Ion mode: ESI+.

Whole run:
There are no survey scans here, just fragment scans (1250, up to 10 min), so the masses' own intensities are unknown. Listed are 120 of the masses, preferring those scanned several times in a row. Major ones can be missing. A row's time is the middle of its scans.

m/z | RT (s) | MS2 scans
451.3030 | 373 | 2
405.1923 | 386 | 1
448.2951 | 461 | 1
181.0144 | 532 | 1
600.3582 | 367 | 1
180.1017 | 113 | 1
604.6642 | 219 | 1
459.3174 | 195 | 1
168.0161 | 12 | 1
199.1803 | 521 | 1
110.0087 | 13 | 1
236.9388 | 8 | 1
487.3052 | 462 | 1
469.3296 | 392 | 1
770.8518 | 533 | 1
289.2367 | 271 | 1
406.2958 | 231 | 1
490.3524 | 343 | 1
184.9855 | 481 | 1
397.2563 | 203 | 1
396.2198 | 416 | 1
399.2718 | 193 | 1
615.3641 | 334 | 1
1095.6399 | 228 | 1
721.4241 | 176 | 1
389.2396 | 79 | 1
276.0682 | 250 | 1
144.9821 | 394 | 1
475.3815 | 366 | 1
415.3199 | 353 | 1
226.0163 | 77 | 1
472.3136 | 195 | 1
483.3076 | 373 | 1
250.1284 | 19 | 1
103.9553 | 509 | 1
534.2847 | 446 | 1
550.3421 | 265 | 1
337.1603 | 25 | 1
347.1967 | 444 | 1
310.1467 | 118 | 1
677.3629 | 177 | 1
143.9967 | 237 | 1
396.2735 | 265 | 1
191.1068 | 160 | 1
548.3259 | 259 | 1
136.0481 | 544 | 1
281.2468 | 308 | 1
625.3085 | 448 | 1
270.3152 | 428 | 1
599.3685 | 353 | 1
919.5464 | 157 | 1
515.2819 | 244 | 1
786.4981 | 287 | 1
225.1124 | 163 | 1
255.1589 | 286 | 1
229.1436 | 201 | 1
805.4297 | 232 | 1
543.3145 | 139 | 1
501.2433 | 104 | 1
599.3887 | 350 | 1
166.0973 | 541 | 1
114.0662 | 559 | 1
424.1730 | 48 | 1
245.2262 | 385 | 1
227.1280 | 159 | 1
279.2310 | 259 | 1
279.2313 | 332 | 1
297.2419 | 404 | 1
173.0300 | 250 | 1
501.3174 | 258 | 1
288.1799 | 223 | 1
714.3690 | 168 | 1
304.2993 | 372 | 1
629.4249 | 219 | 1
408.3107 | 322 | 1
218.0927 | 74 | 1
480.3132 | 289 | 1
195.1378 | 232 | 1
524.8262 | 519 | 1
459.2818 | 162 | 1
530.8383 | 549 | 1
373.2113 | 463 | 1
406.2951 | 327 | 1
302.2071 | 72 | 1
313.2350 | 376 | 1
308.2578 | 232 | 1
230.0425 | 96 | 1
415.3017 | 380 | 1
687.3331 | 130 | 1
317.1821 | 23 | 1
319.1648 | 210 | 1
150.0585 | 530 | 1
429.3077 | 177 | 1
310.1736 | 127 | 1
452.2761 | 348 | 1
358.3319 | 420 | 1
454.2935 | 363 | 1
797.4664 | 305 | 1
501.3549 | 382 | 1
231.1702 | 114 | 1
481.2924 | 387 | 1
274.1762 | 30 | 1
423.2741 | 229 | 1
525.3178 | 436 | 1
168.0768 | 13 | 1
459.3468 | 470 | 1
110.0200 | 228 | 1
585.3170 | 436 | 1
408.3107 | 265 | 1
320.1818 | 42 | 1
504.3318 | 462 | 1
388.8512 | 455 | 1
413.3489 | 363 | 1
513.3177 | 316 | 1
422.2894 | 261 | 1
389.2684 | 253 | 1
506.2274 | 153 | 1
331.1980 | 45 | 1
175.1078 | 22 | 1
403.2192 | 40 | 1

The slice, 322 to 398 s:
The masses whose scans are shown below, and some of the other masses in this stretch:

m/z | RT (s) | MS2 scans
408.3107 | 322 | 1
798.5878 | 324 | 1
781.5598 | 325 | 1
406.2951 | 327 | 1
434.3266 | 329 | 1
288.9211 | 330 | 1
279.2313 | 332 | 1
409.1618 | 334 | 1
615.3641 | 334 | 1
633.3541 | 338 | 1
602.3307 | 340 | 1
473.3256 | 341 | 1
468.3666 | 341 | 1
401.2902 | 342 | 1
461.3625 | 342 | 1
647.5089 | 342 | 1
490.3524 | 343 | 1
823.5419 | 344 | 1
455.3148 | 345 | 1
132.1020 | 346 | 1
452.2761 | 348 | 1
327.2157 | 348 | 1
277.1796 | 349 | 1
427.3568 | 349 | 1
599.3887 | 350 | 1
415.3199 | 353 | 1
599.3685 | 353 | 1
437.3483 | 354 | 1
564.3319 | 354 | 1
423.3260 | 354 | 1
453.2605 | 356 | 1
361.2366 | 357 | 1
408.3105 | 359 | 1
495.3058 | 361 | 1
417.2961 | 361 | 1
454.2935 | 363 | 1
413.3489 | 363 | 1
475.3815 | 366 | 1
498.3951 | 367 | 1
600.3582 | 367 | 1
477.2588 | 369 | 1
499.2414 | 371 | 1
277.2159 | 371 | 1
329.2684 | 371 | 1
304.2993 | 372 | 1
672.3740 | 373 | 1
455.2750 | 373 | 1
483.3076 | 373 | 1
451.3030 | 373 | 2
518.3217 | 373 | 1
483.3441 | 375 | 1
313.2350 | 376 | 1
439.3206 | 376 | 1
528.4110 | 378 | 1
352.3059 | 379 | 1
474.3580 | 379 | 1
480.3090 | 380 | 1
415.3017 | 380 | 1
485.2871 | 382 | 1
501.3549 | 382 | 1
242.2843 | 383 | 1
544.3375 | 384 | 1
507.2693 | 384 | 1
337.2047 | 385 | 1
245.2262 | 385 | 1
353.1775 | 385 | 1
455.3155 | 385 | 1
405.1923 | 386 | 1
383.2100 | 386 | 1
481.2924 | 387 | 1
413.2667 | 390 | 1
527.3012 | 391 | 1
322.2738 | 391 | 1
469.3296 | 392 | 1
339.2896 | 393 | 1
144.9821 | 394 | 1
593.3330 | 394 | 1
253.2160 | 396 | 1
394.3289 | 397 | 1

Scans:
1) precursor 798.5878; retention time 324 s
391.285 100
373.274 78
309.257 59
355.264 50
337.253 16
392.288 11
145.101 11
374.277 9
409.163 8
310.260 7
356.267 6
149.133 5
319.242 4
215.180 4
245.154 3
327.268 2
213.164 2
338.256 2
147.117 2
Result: Likely 12-Ketolithocholic acid, CC(CCC(=O)O)C1CCC2C3CCC4CC(O)CCC4(C)C3CC(=O)C12C or a close isomer (C24H38O4, [2M+NH4]+). Likely class: Steroids and steroid derivatives. This ion alone may not settle the call.

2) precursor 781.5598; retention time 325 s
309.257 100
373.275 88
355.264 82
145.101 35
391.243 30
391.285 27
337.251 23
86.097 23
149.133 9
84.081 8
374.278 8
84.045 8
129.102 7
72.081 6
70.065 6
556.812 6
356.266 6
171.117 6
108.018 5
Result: Appears at about the same time as scan 1, and together they fit one molecule, C24H38O4, as [2M+NH4]+ there and [2M+H]+ here. Going by this scan only: Low-mass fragments fit 149.133 C11H17+, 145.101 C11H13+, 86.097 C5H12N+, 84.081 C5H10N+, 84.045 C4H6NO+. Possible markers: 86.097 (leucine or isoleucine immonium).

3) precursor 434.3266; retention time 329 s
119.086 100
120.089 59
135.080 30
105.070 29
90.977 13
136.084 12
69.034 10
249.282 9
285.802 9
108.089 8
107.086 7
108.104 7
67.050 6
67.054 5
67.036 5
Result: Ion formula probably C26H44NO4+. This ion alone may not settle the call.

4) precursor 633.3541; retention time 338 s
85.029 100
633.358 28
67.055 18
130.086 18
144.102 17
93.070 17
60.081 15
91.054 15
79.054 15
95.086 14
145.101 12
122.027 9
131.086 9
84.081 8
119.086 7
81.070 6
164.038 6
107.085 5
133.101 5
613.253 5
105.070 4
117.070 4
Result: Low-mass fragments fit 144.102 C7H14NO2+, 130.086 C6H12NO2+, 93.070 C7H9+, 85.029 C4H5O2+, 67.055 C5H7+. Possible markers: 85.029 (the acylcarnitine marker).

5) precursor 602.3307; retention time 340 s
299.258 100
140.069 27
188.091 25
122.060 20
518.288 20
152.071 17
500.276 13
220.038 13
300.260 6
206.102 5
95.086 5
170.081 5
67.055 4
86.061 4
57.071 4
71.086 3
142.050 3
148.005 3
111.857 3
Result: Low-mass fragments fit 122.060 C7H8NO+. Tentative formulas, best first: C31H49NNaO9+ 0.40.

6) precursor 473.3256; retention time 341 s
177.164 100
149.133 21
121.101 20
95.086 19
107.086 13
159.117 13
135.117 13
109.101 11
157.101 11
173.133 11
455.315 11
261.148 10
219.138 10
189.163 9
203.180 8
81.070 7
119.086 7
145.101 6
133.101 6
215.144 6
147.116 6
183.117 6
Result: Ion formula C29H45O5+; adduct and structure open.

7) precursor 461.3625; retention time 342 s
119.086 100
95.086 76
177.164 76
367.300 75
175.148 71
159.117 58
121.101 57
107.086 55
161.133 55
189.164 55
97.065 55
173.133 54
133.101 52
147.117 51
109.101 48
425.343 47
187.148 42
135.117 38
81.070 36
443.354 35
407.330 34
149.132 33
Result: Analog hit: Panaxatriol | CC1(C)CCCC(C)(C2CCC3(C)C2C(O)CC2C4(C)CCC(O)C(C)(C)C4C(O)CC23C)O1 | [M+H-H2O]+ | delta +1.9793 | +O -CH2. (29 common, 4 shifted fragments) Ion formula C29H49O4+. The formula is firmer than the structure.

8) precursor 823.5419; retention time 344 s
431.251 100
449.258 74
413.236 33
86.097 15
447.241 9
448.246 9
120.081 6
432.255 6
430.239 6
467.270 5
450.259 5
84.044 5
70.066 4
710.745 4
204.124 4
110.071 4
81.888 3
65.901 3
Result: Low-mass fragments fit 120.081 C8H10N+, 86.097 C5H12N+. Possible markers: 86.097 (leucine or isoleucine immonium).

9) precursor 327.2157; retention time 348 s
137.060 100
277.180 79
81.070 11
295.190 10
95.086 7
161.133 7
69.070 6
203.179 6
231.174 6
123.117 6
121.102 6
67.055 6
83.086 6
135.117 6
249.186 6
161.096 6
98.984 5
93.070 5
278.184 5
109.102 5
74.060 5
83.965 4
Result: Fragments: 277.180 C17H25O3+, 137.060 C8H9O2+. Likely formula C18H30O5 ([M+H]+, ion C18H31O5+).
Structure candidates for C18H30O5 [M+H]+, most likely first:
11-(2-methoxy-3,4-dimethyl-5-oxofuran-2-yl)undecanoic acid, COC1(CCCCCCCCCCC(=O)O)OC(=O)C(C)=C1C, p=41%
COC(=O)CCCCCCCCCCC1(O)OC(=O)C(C)=C1C, p=11%
none of these, p=48%

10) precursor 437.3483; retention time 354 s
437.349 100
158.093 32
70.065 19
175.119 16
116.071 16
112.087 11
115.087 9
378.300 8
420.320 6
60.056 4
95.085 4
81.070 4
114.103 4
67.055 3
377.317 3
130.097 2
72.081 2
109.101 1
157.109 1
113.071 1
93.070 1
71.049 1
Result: Likely formula C24H44N4O3 ([M+H]+, ion C24H45N4O3+). Likely class: Carboxylic acids and derivatives.

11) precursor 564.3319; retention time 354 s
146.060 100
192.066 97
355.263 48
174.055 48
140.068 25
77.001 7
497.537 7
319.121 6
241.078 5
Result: Likely formula C34H45NO6 ([M+H]+, ion C34H46NO6+). Likely class: Steroids and steroid derivatives.
Structure candidates for C34H45NO6 [M+H]+, most likely first:
CC(CCC(=O)O)C1CCC2C3C(=O)CC4CC(OC(=O)CC5C(=O)Nc6ccccc65)CCC4(C)C3CCC12C (in silico), p=14%
CC(CCC(=O)O)C1CCC2C3CCC4CC(OC(=O)CC5C(=O)Nc6ccccc65)CCC4(C)C3CC(=O)C12C (in silico), p=5%
none of these, p=81%

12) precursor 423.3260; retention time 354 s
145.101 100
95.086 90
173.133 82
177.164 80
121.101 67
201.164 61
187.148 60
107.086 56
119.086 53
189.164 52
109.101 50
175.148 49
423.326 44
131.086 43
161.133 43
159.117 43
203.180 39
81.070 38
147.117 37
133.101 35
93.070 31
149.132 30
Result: Level 3: related to the [M+H-H2O]+ ion of a known compound, CC(=CCCC(C)C1CCC2(C)C3=CCC4C(C)(C)C(=O)CCC4(C)C3CCC12C)C(=O)O, with -CH2 (-14.0157 Da). (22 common, 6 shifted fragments) Ion formula C29H43O2+. The scaffold is a hypothesis.

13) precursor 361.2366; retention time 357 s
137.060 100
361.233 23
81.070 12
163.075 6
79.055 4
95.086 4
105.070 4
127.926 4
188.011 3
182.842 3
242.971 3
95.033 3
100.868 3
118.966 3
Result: Ion formula C22H33O4+; adduct and structure open.
Structure candidates for C22H32O4 [M+H]+, most likely first:
CC(=CCCC1(C)CCc2cc(O)cc(C)c2O1)CCCC(C)C(=O)O, p=10%
none of these, p=90%

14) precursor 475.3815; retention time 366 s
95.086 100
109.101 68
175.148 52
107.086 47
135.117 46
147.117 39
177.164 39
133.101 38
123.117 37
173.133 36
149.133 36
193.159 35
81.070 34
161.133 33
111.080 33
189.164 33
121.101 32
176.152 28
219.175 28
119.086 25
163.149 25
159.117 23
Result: Ion formula C30H51O4+; adduct and structure open. Likely class: Prenol lipids.

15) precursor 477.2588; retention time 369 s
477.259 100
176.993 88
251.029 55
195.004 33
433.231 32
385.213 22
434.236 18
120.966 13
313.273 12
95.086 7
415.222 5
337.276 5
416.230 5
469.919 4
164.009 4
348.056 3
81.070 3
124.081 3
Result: A weak lead: LPG O-15:1, C21H43O8P, [M+Na]+.

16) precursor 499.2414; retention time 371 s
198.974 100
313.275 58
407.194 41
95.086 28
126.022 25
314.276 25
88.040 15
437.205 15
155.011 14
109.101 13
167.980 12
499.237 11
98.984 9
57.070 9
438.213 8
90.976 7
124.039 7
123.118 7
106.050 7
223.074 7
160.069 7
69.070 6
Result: Elutes with scan 15, and the two masses fit one molecule, C21H43O8P, as [M+Na]+ there and [M+2Na-H]+ here. Going by this scan only: Low-mass fragments fit 109.101 C8H13+, 106.050 C3H8NO3+, 95.086 C7H11+, 88.040 C3H6NO2+, 57.070 C4H9+.

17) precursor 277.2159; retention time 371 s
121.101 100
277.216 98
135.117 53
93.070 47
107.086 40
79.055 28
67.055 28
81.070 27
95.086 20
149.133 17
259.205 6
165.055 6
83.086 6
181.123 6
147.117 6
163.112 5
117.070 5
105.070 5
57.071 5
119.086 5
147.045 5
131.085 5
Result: Peaks explained: 135.117 C10H15+, 121.101 C9H13+. FA 18:3;O, C18H30O3, [M+H-H2O]+ (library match). The places of the oxygens and of any double bond are not determined. (fatty acid)

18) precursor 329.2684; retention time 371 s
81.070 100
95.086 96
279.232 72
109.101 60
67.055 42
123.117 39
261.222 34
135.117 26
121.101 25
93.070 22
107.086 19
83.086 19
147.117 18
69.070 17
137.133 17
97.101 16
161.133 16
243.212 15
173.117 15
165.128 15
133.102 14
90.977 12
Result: Fragments: 279.232 C18H31O2+, 123.117 C9H15+, 109.101 C8H13+, 95.086 C7H11+, 81.070 C6H9+, 67.055 C5H7+. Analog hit: FA 18:1;O methyl ester | [M+H-H2O]+ | delta +34.0055 | +H2O2. (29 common, 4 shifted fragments) That gives C19H37O4+. The link is tentative.

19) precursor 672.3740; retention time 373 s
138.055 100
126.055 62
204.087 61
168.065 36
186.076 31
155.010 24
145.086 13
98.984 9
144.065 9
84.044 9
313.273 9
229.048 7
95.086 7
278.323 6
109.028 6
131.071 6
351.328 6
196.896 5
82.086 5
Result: Low-mass fragments fit 145.086 C7H13O3+, 144.065 C6H10NO3+, 138.055 C7H8NO2+, 126.055 C6H8NO2+, 84.044 C4H6NO+.

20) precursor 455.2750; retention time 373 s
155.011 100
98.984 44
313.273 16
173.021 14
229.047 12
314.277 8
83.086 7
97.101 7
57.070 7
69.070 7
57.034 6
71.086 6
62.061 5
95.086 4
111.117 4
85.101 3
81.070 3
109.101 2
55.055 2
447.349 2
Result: Likely formula C21H43O8P ([M+H]+, ion C21H44O8P+). Likely class: Glycerophospholipids.

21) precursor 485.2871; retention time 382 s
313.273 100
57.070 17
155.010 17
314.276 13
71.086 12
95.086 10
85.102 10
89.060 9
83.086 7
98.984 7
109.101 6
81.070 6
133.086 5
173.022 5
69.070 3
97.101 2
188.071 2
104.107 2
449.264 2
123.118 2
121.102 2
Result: Assigned ions: 313.273 C19H37O3+, 155.010 C3H8O5P+, 109.101 C8H13+. Tentative: LPG 16:0 (C22H45O9P, [M+H]+). Branching and the place of the chain on the backbone are not determined. Belongs to lysophosphatidylglycerol.

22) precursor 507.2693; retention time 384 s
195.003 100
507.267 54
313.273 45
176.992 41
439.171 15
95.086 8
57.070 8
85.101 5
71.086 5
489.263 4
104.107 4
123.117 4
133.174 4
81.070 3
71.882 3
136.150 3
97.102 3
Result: Appears at about the same time as scan 21, and together they fit one molecule, C22H45O9P, as [M+H]+ there and [M+Na]+ here. Fragments: 313.273 C19H37O3+, 195.003 C3H9NaO6P+. Probably LPG 16:0, C22H45O9P, as [M+Na]+.

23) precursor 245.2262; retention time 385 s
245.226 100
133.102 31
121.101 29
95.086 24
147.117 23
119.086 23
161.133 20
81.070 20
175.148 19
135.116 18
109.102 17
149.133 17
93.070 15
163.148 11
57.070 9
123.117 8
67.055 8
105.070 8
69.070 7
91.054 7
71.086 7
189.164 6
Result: Precursor ion composition C18H29+; no structure assigned.

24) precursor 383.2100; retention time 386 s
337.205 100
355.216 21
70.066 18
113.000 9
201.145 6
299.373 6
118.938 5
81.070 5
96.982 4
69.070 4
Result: Mass differences fit CO to 355.216, CH2O2 to 337.205. Low-mass fragments fit 70.066 C4H8N+. Possible markers: 70.066 (proline immonium). Tentative formulas, best first: C20H32ClN2O3+ 0.18; C19H32N2O4P+ 0.09.

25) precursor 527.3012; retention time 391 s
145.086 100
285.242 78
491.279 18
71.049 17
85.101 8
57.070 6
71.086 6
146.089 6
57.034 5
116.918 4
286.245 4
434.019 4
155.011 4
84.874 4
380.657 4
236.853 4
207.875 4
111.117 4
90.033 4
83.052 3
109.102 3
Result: Likely formula C24H47O10P ([M+H]+, ion C24H48O10P+). Likely class: Glycerophospholipids.

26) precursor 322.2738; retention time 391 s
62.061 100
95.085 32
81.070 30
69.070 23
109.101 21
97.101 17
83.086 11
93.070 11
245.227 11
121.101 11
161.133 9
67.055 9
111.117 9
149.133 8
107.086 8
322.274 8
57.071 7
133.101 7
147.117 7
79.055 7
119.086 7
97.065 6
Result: NAE 18:3, C20H35NO2, [M+H]+; N-acylethanolamine by its class-specific fragments. Double-bond position and branching are not determined.

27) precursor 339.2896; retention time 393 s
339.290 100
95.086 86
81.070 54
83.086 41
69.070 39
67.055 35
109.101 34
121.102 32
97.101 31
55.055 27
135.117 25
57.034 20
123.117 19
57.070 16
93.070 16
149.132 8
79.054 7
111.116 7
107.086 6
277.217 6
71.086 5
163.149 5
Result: Fragment formulas: 95.086 C7H11+, 83.086 C6H11+, 81.070 C6H9+. Ion formula C21H39O3+; adduct and structure open. Likely class: Glycerolipids.

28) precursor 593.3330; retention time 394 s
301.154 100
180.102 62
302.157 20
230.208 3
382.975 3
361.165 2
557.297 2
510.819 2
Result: Ion formula C33H45N4O6+; adduct and structure open. Likely class: Tetrapyrroles and derivatives.

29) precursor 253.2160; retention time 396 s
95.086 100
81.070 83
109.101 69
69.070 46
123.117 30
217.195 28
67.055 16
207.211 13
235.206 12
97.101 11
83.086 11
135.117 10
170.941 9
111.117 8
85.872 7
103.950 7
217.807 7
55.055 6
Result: Ion formula C16H29O2+; adduct and structure open.

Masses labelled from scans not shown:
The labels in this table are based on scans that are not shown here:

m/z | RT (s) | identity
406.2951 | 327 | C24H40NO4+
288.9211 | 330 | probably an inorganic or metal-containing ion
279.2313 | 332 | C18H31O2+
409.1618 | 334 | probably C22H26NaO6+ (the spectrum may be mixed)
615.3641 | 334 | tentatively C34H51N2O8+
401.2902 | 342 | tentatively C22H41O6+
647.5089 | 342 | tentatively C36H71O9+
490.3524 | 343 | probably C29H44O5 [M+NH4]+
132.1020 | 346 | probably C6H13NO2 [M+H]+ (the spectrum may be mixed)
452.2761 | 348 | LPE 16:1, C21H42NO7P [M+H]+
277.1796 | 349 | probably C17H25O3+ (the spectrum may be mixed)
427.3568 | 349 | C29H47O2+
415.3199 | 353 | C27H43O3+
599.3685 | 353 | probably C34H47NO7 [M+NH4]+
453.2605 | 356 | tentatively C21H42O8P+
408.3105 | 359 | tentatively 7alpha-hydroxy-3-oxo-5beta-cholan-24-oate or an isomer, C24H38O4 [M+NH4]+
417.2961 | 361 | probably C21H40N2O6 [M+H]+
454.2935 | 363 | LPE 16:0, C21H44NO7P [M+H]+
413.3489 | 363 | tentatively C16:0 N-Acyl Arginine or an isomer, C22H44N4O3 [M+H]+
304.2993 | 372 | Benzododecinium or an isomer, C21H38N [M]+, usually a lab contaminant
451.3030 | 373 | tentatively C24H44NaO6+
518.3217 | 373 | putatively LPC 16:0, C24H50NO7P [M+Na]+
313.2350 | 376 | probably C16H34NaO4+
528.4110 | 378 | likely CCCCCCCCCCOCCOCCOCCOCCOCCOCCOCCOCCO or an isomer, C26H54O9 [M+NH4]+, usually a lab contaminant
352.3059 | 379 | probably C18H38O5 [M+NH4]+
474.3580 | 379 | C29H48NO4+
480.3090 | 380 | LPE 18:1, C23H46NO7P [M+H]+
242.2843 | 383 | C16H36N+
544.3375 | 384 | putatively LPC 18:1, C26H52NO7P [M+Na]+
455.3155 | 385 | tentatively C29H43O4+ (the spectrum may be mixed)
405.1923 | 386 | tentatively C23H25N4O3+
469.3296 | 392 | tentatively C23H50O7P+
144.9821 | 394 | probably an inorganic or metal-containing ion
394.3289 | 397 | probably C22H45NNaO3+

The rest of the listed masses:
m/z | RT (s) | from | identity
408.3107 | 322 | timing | probably [M+NH4]+ of the molecule that gives 798.5878 (likely 12-Ketolithocholic acid or an isomer)
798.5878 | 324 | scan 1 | likely 12-Ketolithocholic acid or an isomer, C24H38O4 [2M+NH4]+
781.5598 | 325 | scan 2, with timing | probably [2M+H]+ of the molecule that gives 798.5878 (likely 12-Ketolithocholic acid or an isomer)
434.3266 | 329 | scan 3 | tentatively C26H44NO4+
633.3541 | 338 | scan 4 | unknown
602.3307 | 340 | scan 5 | unknown
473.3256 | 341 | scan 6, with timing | probably [M+H]+ of the molecule that gives 490.3524 (C29H44O5)
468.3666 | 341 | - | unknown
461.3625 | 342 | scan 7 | C29H49O4+
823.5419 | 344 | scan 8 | unknown
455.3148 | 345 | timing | probably [M+H-H2O]+ of the molecule that gives 490.3524 (C29H44O5)
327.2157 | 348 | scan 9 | probably C18H30O5 [M+H]+
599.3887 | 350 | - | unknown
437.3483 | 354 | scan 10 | probably C24H44N4O3 [M+H]+
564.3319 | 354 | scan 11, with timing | probably [M+H-H2O]+ of the molecule that gives 599.3685 (C34H47NO7)
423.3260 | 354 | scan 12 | C29H43O2+
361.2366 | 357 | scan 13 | C22H33O4+
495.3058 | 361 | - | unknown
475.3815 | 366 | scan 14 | C30H51O4+
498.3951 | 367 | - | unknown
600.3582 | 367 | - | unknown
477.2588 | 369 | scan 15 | tentatively LPG O-15:1, C21H43O8P [M+Na]+
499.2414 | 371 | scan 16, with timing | probably [M+2Na-H]+ of the molecule that gives 477.2588 (tentatively LPG O-15:1)
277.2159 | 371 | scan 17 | putatively FA 18:3;O, C18H30O3 [M+H-H2O]+
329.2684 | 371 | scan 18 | C19H37O4+
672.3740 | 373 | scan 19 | unknown
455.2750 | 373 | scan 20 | probably C21H43O8P [M+H]+
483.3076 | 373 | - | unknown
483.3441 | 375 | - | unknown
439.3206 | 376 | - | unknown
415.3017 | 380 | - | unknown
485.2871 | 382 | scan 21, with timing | probably [M+H]+ of the molecule that gives 507.2693 (likely LPG 16:0)
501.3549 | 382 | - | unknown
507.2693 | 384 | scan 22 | likely LPG 16:0, C22H45O9P [M+Na]+
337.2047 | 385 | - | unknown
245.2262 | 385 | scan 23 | C18H29+
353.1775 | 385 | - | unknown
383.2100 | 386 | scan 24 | unknown
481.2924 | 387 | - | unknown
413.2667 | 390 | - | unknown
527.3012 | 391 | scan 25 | probably C24H47O10P [M+H]+
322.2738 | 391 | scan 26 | NAE 18:3, C20H35NO2 [M+H]+
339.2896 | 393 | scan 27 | C21H39O3+
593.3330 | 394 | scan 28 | C33H45N4O6+
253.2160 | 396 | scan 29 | C16H29O2+

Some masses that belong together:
- At 324 s, 3 masses probably come from one molecule, likely 12-Ketolithocholic acid or an isomer (C24H38O4): 798.5878 [2M+NH4]+, 408.3107 [M+NH4]+ and 781.5598 [2M+H]+.
- At 343 s, 3 masses probably come from one molecule, C29H44O5: 490.3524 [M+NH4]+, 473.3256 [M+H]+ and 455.3148 [M+H-H2O]+.
- At 353 s, 2 masses probably come from one molecule, C34H47NO7: 599.3685 [M+NH4]+ and 564.3319 [M+H-H2O]+.
- At 369 s, 2 masses probably come from one molecule, tentatively LPG O-15:1 (C21H43O8P): 477.2588 [M+Na]+ and 499.2414 [M+2Na-H]+.
- At 384 s, 2 masses probably come from one molecule, likely LPG 16:0 (C22H45O9P): 507.2693 [M+Na]+ and 485.2871 [M+H]+.